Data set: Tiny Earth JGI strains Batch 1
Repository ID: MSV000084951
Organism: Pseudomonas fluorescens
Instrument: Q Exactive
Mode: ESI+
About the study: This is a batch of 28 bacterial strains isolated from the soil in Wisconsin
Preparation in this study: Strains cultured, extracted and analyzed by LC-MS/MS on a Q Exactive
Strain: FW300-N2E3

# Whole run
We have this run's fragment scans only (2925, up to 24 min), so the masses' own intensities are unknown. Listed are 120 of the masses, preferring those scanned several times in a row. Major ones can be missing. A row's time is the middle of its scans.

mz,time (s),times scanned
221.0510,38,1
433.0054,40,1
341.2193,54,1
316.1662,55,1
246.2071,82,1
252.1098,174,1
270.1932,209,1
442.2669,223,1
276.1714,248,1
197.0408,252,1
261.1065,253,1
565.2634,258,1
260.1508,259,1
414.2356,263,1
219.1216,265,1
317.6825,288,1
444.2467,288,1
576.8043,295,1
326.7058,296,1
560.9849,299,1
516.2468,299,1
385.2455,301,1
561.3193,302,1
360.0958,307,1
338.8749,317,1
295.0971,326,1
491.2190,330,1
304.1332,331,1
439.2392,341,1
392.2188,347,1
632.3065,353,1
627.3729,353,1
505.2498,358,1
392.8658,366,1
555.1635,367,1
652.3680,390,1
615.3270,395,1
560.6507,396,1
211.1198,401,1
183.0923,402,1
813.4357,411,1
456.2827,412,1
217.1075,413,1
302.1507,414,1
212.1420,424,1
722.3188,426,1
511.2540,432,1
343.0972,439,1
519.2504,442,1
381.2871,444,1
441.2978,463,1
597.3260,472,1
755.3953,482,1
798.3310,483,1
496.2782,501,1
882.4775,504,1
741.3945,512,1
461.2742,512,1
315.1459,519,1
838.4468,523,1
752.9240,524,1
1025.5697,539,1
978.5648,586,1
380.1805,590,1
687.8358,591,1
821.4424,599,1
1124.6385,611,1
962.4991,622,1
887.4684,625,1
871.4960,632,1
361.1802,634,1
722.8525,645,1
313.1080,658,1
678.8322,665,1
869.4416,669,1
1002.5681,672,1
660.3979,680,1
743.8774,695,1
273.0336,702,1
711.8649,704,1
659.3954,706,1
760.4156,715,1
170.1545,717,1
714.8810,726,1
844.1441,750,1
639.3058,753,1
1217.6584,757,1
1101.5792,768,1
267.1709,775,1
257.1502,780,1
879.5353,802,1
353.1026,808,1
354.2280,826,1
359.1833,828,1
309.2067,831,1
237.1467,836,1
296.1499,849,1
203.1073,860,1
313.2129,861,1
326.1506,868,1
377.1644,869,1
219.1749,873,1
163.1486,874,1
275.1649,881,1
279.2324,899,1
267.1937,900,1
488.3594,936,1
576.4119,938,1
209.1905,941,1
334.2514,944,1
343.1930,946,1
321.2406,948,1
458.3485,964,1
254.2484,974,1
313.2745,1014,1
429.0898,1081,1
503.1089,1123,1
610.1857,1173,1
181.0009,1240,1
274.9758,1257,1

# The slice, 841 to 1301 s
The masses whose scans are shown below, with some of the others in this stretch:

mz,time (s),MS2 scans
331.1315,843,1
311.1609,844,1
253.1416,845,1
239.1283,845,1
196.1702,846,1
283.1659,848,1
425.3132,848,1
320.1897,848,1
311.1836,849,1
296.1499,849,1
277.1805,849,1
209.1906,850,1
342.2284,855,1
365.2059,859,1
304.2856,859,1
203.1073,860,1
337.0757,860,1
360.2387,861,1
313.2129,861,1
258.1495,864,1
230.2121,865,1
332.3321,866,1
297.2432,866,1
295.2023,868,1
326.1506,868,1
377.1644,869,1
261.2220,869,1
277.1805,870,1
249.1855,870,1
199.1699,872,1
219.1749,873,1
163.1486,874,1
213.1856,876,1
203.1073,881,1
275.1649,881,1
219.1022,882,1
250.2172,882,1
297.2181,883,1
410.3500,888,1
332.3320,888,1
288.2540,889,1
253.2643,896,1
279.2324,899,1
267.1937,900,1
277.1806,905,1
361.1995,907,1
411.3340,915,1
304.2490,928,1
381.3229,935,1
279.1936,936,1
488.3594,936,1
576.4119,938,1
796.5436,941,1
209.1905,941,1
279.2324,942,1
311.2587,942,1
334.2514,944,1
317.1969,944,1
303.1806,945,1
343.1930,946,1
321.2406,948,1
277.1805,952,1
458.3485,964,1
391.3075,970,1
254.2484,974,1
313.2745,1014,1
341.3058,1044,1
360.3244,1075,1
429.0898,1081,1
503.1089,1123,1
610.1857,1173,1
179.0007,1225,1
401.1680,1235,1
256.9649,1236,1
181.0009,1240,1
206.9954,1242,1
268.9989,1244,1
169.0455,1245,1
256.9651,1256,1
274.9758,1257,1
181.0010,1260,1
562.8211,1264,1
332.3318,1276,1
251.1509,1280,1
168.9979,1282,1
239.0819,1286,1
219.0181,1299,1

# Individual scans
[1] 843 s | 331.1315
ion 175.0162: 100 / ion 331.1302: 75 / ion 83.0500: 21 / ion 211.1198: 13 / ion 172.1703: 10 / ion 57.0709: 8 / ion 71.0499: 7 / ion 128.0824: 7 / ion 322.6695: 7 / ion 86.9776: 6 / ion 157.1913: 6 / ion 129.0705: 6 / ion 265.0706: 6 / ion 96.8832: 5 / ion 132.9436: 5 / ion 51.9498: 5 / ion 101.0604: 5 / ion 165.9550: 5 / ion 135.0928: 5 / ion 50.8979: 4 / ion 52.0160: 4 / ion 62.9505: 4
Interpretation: Low-mass fragments fit 172.1703 C10H22NO+, 129.0705 C10H9+, 128.0824 C5H10N3O+, 101.0604 C5H9O2+, 71.0499 C4H7O+. No formula scored well. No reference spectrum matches.

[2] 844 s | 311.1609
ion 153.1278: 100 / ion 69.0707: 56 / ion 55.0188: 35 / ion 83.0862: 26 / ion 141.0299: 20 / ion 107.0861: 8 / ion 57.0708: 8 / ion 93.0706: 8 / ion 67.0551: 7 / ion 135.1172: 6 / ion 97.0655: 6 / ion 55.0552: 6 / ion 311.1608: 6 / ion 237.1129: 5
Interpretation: Ion formula probably C15H23N2O5+. This spectrum alone may not be enough to confirm it.
Annotated peaks: 55.0188 C3H3O+; 55.0552 C4H7+; 57.0708 C4H9+; 67.0551 C5H7+; 69.0707 C5H9+; 83.0862 C6H11+; 93.0706 C7H9+; 97.0655 C6H9O+; 107.0861 C8H11+; 135.1172 C10H15+; 141.0299 C5H5N2O3+; 153.1278 C10H17O+; 237.1129 C13H17O4+ loss of C2H6N2O; 311.1608 C15H23N2O5+ (precursor)

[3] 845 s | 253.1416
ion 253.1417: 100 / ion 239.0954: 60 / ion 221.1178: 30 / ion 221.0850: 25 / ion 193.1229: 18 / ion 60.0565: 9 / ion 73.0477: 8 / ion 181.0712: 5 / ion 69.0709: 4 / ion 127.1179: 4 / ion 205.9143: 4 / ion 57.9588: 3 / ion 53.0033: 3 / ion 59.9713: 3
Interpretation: Ion formula probably C12H22NaO4+. Another ion of the same compound would help confirm this.

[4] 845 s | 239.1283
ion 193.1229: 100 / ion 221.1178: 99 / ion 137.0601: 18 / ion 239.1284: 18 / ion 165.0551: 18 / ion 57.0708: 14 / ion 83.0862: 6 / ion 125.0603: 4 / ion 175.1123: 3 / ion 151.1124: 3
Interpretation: C13H19O4+; most likely C13H18O4 as [M+H]+. No structure assigned.
Annotated peaks: 57.0708 C4H9+; 83.0862 C6H11+; 125.0603 C7H9O2+; 137.0601 C8H9O2+; 165.0551 C9H9O3+ loss of C4H10O; 193.1229 C12H17O2+ loss of CH2O2; 221.1178 C13H17O3+ loss of H2O; 239.1284 C13H19O4+ (precursor)

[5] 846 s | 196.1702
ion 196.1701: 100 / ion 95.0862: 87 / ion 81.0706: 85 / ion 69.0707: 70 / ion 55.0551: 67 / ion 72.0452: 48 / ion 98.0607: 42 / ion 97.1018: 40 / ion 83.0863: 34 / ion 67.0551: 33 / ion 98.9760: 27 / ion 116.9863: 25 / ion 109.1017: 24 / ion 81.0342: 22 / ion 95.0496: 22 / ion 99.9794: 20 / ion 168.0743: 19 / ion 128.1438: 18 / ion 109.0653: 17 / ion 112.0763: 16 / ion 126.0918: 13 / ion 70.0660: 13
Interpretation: The ion is C12H22NO+.
Annotated peaks: 55.0551 C4H7+; 67.0551 C5H7+; 69.0707 C5H9+; 70.0660 C4H8N+; 72.0452 C3H6NO+; 81.0342 C5H5O+; 81.0706 C6H9+; 83.0863 C6H11+; 95.0496 C6H7O+; 95.0862 C7H11+; 97.1018 C7H13+ loss of C5H9NO; 98.0607 C5H8NO+ loss of C7H14; 109.0653 C7H9O+ loss of C5H13N; 109.1017 C8H13+ loss of C4H9NO; 112.0763 C6H10NO+ loss of C6H12; 126.0918 C7H12NO+ loss of C5H10; 128.1438 C8H18N+ loss of C4H4O; 196.1701 C12H22NO+ (precursor)

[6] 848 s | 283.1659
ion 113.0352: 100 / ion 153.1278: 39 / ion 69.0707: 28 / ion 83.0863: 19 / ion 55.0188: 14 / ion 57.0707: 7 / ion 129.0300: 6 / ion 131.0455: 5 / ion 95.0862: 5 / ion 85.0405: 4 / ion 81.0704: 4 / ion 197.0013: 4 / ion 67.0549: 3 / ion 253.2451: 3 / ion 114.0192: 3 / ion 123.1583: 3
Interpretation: Ion formula probably C14H23N2O4+.
Annotated peaks: 55.0188 C3H3O+; 57.0707 C4H9+; 69.0707 C5H9+; 81.0704 C6H9+; 83.0863 C6H11+; 85.0405 C3H5N2O+; 95.0862 C7H11+; 113.0352 C4H5N2O2+; 129.0300 C4H5N2O3+; 131.0455 C4H7N2O3+; 153.1278 C10H17O+

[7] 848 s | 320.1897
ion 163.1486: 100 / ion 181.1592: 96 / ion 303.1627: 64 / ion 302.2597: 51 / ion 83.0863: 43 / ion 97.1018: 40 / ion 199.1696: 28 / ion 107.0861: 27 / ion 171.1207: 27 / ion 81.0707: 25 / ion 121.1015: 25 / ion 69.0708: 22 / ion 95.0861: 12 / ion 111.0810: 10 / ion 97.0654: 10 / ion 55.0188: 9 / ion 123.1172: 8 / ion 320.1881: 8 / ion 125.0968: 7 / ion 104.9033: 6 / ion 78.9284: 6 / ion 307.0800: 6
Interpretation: The ion is C15H30NO4S+. Class: Carboxylic acids and derivatives.
Annotated peaks: 55.0188 C3H3O+; 69.0708 C5H9+; 81.0707 C6H9+; 83.0863 C6H11+; 95.0861 C7H11+; 97.0654 C6H9O+; 97.1018 C7H13+; 107.0861 C8H11+; 111.0810 C7H11O+; 121.1015 C9H13+; 123.1172 C9H15+; 125.0968 C8H13O+; 163.1486 C12H19+; 171.1207 C10H19S+; 181.1592 C12H21O+; 199.1696 C12H23O2+; 303.1627 C15H27O4S+ loss of NH3; 320.1881 C15H30NO4S+ (precursor)

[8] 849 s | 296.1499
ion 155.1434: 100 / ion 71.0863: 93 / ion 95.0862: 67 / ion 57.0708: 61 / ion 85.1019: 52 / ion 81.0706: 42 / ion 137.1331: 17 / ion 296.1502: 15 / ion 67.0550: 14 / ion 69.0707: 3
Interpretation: Ion formula probably C15H22NO5+.
Annotated peaks: 57.0708 C4H9+; 67.0550 C5H7+; 71.0863 C5H11+; 81.0706 C6H9+; 85.1019 C6H13+; 95.0862 C7H11+; 137.1331 C10H17+; 155.1434 C10H19O+; 296.1502 C15H22NO5+ (precursor)

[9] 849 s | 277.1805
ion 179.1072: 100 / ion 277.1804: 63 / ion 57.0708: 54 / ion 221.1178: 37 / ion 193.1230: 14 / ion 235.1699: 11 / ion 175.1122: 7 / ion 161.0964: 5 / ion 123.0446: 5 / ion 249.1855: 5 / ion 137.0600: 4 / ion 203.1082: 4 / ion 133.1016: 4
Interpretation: The ion is C17H25O3+.
Annotated peaks: 57.0708 C4H9+; 123.0446 C7H7O2+; 161.0964 C11H13O+; 175.1122 C12H15O+; 179.1072 C11H15O2+ loss of C6H10O; 193.1230 C12H17O2+ loss of C5H8O; 221.1178 C13H17O3+ loss of C4H8; 235.1699 C15H23O2+ loss of C2H2O; 249.1855 C16H25O2+ loss of CO; 277.1804 C17H25O3+ (precursor)

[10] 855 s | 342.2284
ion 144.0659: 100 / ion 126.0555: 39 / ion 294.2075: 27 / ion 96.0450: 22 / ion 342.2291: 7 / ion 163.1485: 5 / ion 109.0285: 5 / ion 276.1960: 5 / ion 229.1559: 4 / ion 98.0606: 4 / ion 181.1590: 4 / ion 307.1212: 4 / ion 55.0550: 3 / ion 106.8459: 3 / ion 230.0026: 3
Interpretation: The ion is C18H32NO5+.
Annotated peaks: 96.0450 C5H6NO+; 98.0606 C5H8NO+; 109.0285 C6H5O2+; 126.0555 C6H8NO2+; 144.0659 C6H10NO3+; 163.1485 C12H19+; 181.1590 C12H21O+; 276.1960 C17H26NO2+; 294.2075 C17H28NO3+ loss of CH4O2; 342.2291 C18H32NO5+ (precursor)

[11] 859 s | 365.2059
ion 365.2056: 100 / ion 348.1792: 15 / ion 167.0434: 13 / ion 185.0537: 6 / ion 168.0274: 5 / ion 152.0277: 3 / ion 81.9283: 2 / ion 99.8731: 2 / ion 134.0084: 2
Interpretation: C17H30N2NaO5+; most likely C17H30N2O5 as [M+Na]+. No structure assigned. Class: Carboxylic acids and derivatives.
Annotated peaks: 134.0084 C3H4NO5+; 167.0434 C5H8N2NaO3+; 168.0274 C5H7NNaO4+; 185.0537 C5H10N2NaO4+; 348.1792 C17H27NNaO5+ loss of NH3; 365.2056 C17H30N2NaO5+ (precursor)

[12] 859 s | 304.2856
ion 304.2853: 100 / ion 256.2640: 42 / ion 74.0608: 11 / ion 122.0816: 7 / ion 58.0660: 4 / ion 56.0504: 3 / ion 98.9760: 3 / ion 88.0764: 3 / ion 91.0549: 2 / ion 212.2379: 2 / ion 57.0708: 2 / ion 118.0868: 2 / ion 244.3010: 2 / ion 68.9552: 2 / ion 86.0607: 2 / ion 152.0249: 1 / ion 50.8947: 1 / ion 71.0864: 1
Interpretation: Tentatively N,N-bis(2-hydroxyethyl)tridecan-1-amine oxide, CCCCCCCCCCCCC[N+]([O-])(CCO)CCO or a related isomer (C17H37NO3, [M+H]+). Class: Organonitrogen compounds.
Annotated peaks: 56.0504 C3H6N+; 57.0708 C4H9+; 58.0660 C3H8N+; 74.0608 C3H8NO+; 88.0764 C4H10NO+; 91.0549 C7H7+; 118.0868 C5H12NO2+; 122.0816 C4H12NO3+; 212.2379 C14H30N+ loss of C3H8O3; 256.2640 C16H34NO+ loss of CH4O2; 304.2853 C17H38NO3+ (precursor)

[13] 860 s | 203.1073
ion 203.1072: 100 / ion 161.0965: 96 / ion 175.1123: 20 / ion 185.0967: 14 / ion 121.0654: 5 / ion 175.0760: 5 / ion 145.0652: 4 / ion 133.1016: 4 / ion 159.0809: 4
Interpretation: The ion is C13H15O2+.
Annotated peaks: 121.0654 C8H9O+ loss of C5H6O; 133.1016 C10H13+ loss of C3H2O2; 145.0652 C10H9O+ loss of C3H6O; 161.0965 C11H13O+ loss of C2H2O; 175.0760 C11H11O2+ loss of C2H4; 175.1123 C12H15O+ loss of CO; 185.0967 C13H13O+ loss of H2O; 203.1072 C13H15O2+ (precursor)

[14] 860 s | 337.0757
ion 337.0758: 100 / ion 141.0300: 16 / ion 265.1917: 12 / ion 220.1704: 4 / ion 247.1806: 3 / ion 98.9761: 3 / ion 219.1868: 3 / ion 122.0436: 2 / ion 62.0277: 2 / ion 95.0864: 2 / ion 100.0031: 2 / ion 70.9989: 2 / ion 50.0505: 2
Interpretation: Low-mass fragments fit 141.0300 C5H5N2O3+, 100.0031 C3H2NO3+. No formula scored well. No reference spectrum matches.

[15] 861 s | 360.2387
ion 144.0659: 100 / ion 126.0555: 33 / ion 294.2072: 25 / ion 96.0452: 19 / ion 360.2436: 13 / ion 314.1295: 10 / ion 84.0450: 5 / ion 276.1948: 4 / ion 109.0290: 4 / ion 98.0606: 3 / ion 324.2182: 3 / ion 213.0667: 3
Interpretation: The ion is C18H34NO6+.
Annotated peaks: 84.0450 C4H6NO+; 96.0452 C5H6NO+; 126.0555 C6H8NO2+; 144.0659 C6H10NO3+; 294.2072 C17H28NO3+; 360.2436 C18H34NO6+ (precursor)

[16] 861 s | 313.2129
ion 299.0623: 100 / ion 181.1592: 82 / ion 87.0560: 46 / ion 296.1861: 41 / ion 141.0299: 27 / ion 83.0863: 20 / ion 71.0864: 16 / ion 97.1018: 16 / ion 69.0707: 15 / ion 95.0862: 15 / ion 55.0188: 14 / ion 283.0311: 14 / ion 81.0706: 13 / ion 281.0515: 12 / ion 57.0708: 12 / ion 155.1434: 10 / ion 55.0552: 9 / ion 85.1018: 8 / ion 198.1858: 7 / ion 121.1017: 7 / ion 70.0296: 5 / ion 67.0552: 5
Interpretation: Precursor loses NH3 to 296.1861. Low-mass fragments fit 155.1434 C10H19O+, 141.0299 C5H5N2O3+, 121.1017 C9H13+, 97.1018 C7H13+, 95.0862 C7H11+, 87.0560 C3H7N2O+, 85.1018 C6H13+, 83.0863 C6H11+, 81.0706 C6H9+. No formula scored well. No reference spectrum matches.

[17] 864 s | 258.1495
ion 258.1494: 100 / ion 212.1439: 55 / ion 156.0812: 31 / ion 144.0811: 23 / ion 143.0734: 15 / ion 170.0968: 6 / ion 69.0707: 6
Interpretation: C16H20NO2+; most likely C16H19NO2 as [M+H]+. No structure assigned. Class: Carboxylic acids and derivatives.
Ranked candidates for C16H19NO2 [M+H]+: 4-methyl-2-(naphthalen-2-ylamino)pentanoic acid, CC(C)CC(Nc1ccc2ccccc2c1)C(=O)O 16%; none of these 84%
Annotated peaks: 69.0707 C5H9+; 143.0734 C10H9N+•; 144.0811 C10H10N+; 156.0812 C11H10N+; 170.0968 C12H12N+ loss of C4H8O2; 212.1439 C15H18N+ loss of CH2O2; 258.1494 C16H20NO2+ (precursor)

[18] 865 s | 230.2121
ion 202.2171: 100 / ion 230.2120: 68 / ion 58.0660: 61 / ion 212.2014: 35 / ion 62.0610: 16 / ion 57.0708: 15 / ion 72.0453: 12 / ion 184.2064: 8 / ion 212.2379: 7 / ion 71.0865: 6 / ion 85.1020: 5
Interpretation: C13H28NO2+; most likely C13H27NO2 as [M+H]+. No structure assigned.
Annotated peaks: 57.0708 C4H9+; 58.0660 C3H8N+; 62.0610 C2H8NO+; 71.0865 C5H11+; 72.0453 C3H6NO+; 85.1020 C6H13+; 184.2064 C12H26N+ loss of CH2O2; 202.2171 C12H28NO+ loss of CO; 212.2014 C13H26NO+ loss of H2O; 230.2120 C13H28NO2+ (precursor)

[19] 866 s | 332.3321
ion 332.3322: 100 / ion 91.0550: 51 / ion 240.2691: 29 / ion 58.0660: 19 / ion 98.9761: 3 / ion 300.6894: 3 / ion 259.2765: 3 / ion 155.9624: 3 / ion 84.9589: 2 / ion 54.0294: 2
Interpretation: [M]+ of C23H42N: Benzyl-dimethyl-tetradecylammonium, CCCCCCCCCCCCCC[N+](C)(C)Cc1ccccc1, or an isomer much like it. Class: Benzene and substituted derivatives.
Annotated peaks: 58.0660 C3H8N+; 91.0550 C7H7+; 240.2691 C16H34N+ loss of C7H8; 332.3322 C23H42N+ (precursor)

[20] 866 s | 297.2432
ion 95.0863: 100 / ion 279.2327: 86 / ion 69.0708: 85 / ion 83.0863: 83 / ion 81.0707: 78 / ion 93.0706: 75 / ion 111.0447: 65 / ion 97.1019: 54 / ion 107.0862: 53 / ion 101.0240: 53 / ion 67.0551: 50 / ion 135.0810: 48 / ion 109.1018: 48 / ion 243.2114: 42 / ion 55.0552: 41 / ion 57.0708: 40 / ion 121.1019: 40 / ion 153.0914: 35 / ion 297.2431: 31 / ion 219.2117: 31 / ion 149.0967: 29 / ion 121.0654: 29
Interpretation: The ion is C18H33O3+.
Annotated peaks: 55.0552 C4H7+; 57.0708 C4H9+; 67.0551 C5H7+; 69.0708 C5H9+; 81.0707 C6H9+; 83.0863 C6H11+; 93.0706 C7H9+; 95.0863 C7H11+; 97.1019 C7H13+; 101.0240 C4H5O3+; 107.0862 C8H11+; 109.1018 C8H13+; 111.0447 C6H7O2+; 121.0654 C8H9O+; 121.1019 C9H13+; 135.0810 C9H11O+; 149.0967 C10H13O+; 153.0914 C9H13O2+; 219.2117 C16H27+ loss of C2H6O3; 243.2114 C18H27+ loss of 3 H2O; 279.2327 C18H31O2+ loss of H2O; 297.2431 C18H33O3+ (precursor)

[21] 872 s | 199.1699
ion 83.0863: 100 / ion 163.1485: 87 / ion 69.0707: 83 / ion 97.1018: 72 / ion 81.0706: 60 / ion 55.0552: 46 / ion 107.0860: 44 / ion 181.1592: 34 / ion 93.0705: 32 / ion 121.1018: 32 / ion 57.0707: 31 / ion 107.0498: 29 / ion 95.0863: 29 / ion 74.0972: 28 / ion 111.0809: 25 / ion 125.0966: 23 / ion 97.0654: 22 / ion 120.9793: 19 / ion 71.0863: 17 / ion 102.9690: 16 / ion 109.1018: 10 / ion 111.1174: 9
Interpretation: The ion is C12H23O2+.
Annotated peaks: 55.0552 C4H7+; 57.0707 C4H9+; 69.0707 C5H9+; 71.0863 C5H11+; 81.0706 C6H9+; 83.0863 C6H11+; 93.0705 C7H9+; 95.0863 C7H11+; 97.0654 C6H9O+; 97.1018 C7H13+; 107.0860 C8H11+; 109.1018 C8H13+ loss of C4H10O2; 111.0809 C7H11O+ loss of C5H12O; 111.1174 C8H15+ loss of C4H8O2; 121.1018 C9H13+; 125.0966 C8H13O+ loss of C4H10O; 163.1485 C12H19+ loss of 2 H2O; 181.1592 C12H21O+ loss of H2O

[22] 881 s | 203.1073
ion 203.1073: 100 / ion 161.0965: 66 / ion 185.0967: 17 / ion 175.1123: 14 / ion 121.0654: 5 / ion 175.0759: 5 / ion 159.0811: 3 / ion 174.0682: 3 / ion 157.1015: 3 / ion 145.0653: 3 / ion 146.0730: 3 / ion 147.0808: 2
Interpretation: The ion is C13H15O2+.
Annotated peaks: 121.0654 C8H9O+ loss of C5H6O; 145.0653 C10H9O+ loss of C3H6O; 157.1015 C12H13+ loss of CH2O2; 159.0811 C11H11O+ loss of C2H4O; 161.0965 C11H13O+ loss of C2H2O; 175.0759 C11H11O2+ loss of C2H4; 175.1123 C12H15O+ loss of CO; 185.0967 C13H13O+ loss of H2O; 203.1073 C13H15O2+ (precursor)

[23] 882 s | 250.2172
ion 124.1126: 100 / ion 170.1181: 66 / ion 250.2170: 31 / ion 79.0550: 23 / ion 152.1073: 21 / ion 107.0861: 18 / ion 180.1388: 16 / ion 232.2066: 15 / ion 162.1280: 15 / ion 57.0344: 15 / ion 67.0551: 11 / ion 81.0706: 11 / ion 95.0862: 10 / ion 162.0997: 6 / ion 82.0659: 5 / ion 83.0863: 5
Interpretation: Ion formula probably C16H28NO+.
Annotated peaks: 57.0344 C3H5O+; 67.0551 C5H7+; 79.0550 C6H7+; 81.0706 C6H9+; 82.0659 C5H8N+; 83.0863 C6H11+; 95.0862 C7H11+; 107.0861 C8H11+; 124.1126 C8H14N+; 152.1073 C9H14NO+ loss of C7H14; 162.1280 C11H16N+ loss of C5H12O; 180.1388 C11H18NO+ loss of C5H10; 232.2066 C16H26N+ loss of H2O; 250.2170 C16H28NO+ (precursor)

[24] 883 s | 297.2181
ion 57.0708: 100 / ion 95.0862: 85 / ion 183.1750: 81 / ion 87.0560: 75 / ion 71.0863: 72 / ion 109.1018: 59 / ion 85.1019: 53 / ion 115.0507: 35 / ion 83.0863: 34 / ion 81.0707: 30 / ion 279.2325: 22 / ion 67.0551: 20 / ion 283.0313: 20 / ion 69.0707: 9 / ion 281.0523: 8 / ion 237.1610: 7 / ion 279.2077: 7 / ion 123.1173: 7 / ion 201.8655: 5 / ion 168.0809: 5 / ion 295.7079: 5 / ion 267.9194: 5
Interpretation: C16H29N2O3+; most likely C16H28N2O3 as [M+H]+. No structure assigned. Class: Carboxylic acids and derivatives.
Ranked candidates for C16H28N2O3 [M+H]+: 4-dodecanoylpiperazine-2,6-dione, CCCCCCCCCCCC(=O)N1CC(=O)NC(=O)C1 17%; CCCCCCCCCCCC(=O)NC1CC(=O)NC1=O (in silico) 8%; none of these 75%
Annotated peaks: 57.0708 C4H9+; 67.0551 C5H7+; 69.0707 C5H9+; 71.0863 C5H11+; 81.0707 C6H9+; 83.0863 C6H11+; 85.1019 C6H13+; 87.0560 C3H7N2O+; 95.0862 C7H11+; 109.1018 C8H13+; 115.0507 C4H7N2O2+; 123.1173 C9H15+; 183.1750 C12H23O+; 237.1610 C13H21N2O2+ loss of C3H8O; 279.2077 C16H27N2O2+ loss of H2O

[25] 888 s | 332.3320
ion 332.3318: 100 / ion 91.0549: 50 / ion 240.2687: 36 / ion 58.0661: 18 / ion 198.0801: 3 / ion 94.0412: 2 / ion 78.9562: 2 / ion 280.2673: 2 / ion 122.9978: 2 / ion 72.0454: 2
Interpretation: [M]+ of C23H42N: Benzyl-dimethyl-tetradecylammonium, CCCCCCCCCCCCCC[N+](C)(C)Cc1ccccc1, or an isomer much like it. Class: Benzene and substituted derivatives.
Annotated peaks: 58.0661 C3H8N+; 91.0549 C7H7+; 240.2687 C16H34N+ loss of C7H8; 332.3318 C23H42N+ (precursor)

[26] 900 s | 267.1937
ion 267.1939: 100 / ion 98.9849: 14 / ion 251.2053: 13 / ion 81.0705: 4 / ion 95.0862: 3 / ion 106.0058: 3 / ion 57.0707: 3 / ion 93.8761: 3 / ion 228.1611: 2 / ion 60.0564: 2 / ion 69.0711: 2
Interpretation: No formula scored well. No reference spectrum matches.

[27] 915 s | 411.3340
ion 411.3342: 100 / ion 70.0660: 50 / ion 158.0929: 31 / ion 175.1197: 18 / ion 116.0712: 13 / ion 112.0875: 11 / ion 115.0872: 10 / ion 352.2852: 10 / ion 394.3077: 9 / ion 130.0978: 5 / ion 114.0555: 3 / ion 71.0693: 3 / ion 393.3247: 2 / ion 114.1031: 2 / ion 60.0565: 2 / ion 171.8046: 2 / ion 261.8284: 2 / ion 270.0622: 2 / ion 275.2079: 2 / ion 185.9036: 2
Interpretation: Tentatively the lipid FA 16:1 amide of arginine (C22H42N4O3, [M+H]+).
Annotated peaks: 70.0660 C4H8N+; 112.0875 C5H10N3+; 114.0555 C5H8NO2+; 115.0872 C5H11N2O+; 116.0712 C5H10NO2+; 130.0978 C5H12N3O+; 158.0929 C6H12N3O2+; 175.1197 C6H15N4O2+; 352.2852 C21H38NO3+ loss of CH5N3; 393.3247 C22H41N4O2+ loss of H2O; 394.3077 C22H40N3O3+ loss of NH3; 411.3342 C22H43N4O3+ (precursor)

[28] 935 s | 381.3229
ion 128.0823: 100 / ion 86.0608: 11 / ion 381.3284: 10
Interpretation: Low-mass fragments fit 128.0823 C5H10N3O+, 86.0608 C4H8NO+. Formula candidates: C21H41N4O2+ 0.29. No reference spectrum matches.

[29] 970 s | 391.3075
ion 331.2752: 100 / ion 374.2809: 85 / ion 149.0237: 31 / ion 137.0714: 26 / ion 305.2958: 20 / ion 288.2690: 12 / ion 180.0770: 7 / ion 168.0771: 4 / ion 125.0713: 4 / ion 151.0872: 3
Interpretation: Ion formula probably C22H39N4O2+.
Annotated peaks: 137.0714 C7H9N2O+; 168.0771 C7H10N3O2+; 180.0770 C8H10N3O2+; 288.2690 C20H34N+; 305.2958 C20H37N2+ loss of C2H2N2O2; 331.2752 C21H35N2O+ loss of CH4N2O; 374.2809 C22H36N3O2+ loss of NH3

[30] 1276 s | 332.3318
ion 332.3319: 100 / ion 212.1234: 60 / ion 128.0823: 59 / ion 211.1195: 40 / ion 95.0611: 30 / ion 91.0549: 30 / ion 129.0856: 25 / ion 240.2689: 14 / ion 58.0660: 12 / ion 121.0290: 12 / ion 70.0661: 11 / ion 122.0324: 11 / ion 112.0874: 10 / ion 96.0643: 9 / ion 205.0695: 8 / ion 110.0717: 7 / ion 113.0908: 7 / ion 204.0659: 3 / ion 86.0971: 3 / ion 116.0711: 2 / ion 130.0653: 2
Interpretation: The ion is C23H42N+. A better scan would help confirm this.

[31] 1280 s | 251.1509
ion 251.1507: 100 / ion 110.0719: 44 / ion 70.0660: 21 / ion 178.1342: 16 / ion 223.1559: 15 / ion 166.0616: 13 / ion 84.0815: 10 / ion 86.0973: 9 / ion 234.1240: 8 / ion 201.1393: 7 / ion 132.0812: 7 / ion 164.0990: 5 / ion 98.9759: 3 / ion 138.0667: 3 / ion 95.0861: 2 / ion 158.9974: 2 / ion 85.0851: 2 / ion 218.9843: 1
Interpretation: The ion is C12H19N4O2+. Class: Carboxylic acids and derivatives.
Annotated peaks: 70.0660 C4H8N+; 84.0815 C5H10N+; 86.0973 C5H12N+; 95.0861 C7H11+; 110.0719 C5H8N3+; 132.0812 C9H10N+; 138.0667 C6H8N3O+; 166.0616 C7H8N3O2+ loss of C5H11N; 178.1342 C10H16N3+ loss of C2H3NO2; 223.1559 C11H19N4O+ loss of CO; 234.1240 C12H16N3O2+ loss of NH3; 251.1507 C12H19N4O2+ (precursor)

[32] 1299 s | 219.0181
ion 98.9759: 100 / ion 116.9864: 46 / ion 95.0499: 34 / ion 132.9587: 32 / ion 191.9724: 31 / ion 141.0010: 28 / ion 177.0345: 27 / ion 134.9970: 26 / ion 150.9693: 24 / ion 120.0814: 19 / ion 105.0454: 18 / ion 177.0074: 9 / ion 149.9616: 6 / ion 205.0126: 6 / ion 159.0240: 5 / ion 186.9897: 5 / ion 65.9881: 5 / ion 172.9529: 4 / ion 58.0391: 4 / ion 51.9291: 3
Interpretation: Low-mass fragments fit 105.0454 C6H5N2+. No formula scored well. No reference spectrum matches.

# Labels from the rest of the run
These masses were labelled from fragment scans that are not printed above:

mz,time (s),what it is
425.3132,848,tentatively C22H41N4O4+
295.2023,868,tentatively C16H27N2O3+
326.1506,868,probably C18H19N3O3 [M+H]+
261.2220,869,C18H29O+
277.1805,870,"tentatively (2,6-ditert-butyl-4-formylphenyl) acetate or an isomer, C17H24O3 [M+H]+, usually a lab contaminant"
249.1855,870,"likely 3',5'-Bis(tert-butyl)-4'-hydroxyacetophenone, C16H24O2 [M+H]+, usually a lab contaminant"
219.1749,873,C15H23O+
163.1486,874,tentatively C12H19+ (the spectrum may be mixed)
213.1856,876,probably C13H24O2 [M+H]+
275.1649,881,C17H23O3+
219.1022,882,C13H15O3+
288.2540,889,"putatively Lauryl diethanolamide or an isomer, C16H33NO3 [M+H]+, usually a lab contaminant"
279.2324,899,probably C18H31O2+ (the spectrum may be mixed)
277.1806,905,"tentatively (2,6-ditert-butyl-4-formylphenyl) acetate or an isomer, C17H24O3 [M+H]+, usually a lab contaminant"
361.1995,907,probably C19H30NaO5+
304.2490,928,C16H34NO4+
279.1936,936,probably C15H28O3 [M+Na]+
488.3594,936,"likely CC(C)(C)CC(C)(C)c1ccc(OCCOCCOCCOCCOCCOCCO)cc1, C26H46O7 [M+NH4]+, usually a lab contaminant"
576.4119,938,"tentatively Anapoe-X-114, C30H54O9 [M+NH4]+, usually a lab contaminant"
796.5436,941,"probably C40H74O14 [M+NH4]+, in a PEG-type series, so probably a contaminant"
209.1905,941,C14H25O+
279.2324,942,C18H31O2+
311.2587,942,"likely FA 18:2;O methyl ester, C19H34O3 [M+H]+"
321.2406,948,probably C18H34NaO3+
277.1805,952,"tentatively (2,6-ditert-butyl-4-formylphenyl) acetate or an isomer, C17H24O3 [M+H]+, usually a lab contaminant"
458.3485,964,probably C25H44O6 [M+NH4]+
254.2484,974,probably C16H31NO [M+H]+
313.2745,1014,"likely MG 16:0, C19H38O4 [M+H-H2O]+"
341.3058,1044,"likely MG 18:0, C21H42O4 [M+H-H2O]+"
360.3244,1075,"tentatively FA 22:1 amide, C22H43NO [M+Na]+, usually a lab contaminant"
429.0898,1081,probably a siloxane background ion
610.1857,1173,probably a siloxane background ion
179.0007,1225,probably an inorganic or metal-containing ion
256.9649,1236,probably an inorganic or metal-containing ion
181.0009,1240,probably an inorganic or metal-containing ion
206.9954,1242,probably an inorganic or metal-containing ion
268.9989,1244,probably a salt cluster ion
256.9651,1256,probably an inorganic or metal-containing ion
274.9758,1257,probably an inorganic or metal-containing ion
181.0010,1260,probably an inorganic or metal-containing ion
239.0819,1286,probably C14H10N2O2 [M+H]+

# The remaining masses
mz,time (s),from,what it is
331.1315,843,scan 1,unknown
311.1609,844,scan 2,tentatively C15H23N2O5+
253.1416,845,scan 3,tentatively C12H22NaO4+
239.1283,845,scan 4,probably C13H18O4 [M+H]+
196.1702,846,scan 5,C12H22NO+
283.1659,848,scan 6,tentatively C14H23N2O4+
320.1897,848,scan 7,C15H30NO4S+
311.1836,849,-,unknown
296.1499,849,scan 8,tentatively C15H22NO5+
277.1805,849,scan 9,C17H25O3+
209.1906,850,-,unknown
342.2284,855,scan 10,C18H32NO5+
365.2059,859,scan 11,probably C17H30N2O5 [M+Na]+
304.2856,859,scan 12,"tentatively N,N-bis(2-hydroxyethyl)tridecan-1-amine oxide or an isomer, C17H37NO3 [M+H]+, usually a lab contaminant"
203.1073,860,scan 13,C13H15O2+
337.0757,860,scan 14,unknown
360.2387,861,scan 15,C18H34NO6+
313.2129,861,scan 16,unknown
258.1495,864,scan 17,probably C16H19NO2 [M+H]+
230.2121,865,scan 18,probably C13H27NO2 [M+H]+
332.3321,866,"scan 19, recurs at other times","Benzyl-dimethyl-tetradecylammonium or an isomer, C23H42N [M]+, usually a lab contaminant (perhaps background, or a peak's tail)"
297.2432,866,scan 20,C18H33O3+
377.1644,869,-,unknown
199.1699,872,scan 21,C12H23O2+
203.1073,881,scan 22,C13H15O2+
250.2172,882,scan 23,tentatively C16H28NO+
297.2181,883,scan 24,probably C16H28N2O3 [M+H]+
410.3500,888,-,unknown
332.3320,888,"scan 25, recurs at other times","Benzyl-dimethyl-tetradecylammonium or an isomer, C23H42N [M]+, usually a lab contaminant (perhaps background, or a peak's tail)"
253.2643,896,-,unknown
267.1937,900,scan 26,unknown
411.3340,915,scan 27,"tentatively FA 16:1 amide of arginine, C22H42N4O3 [M+H]+"
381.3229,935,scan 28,unknown
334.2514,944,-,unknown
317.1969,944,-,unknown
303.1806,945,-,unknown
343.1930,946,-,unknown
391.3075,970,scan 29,tentatively C22H39N4O2+
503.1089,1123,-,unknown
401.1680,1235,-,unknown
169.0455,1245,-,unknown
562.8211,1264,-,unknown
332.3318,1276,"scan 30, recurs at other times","probably C23H42N+ (perhaps background, or a peak's tail)"
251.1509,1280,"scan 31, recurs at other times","C12H19N4O2+ (perhaps background, or a peak's tail)"
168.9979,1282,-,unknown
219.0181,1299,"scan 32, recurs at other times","unknown (perhaps background, or a peak's tail)"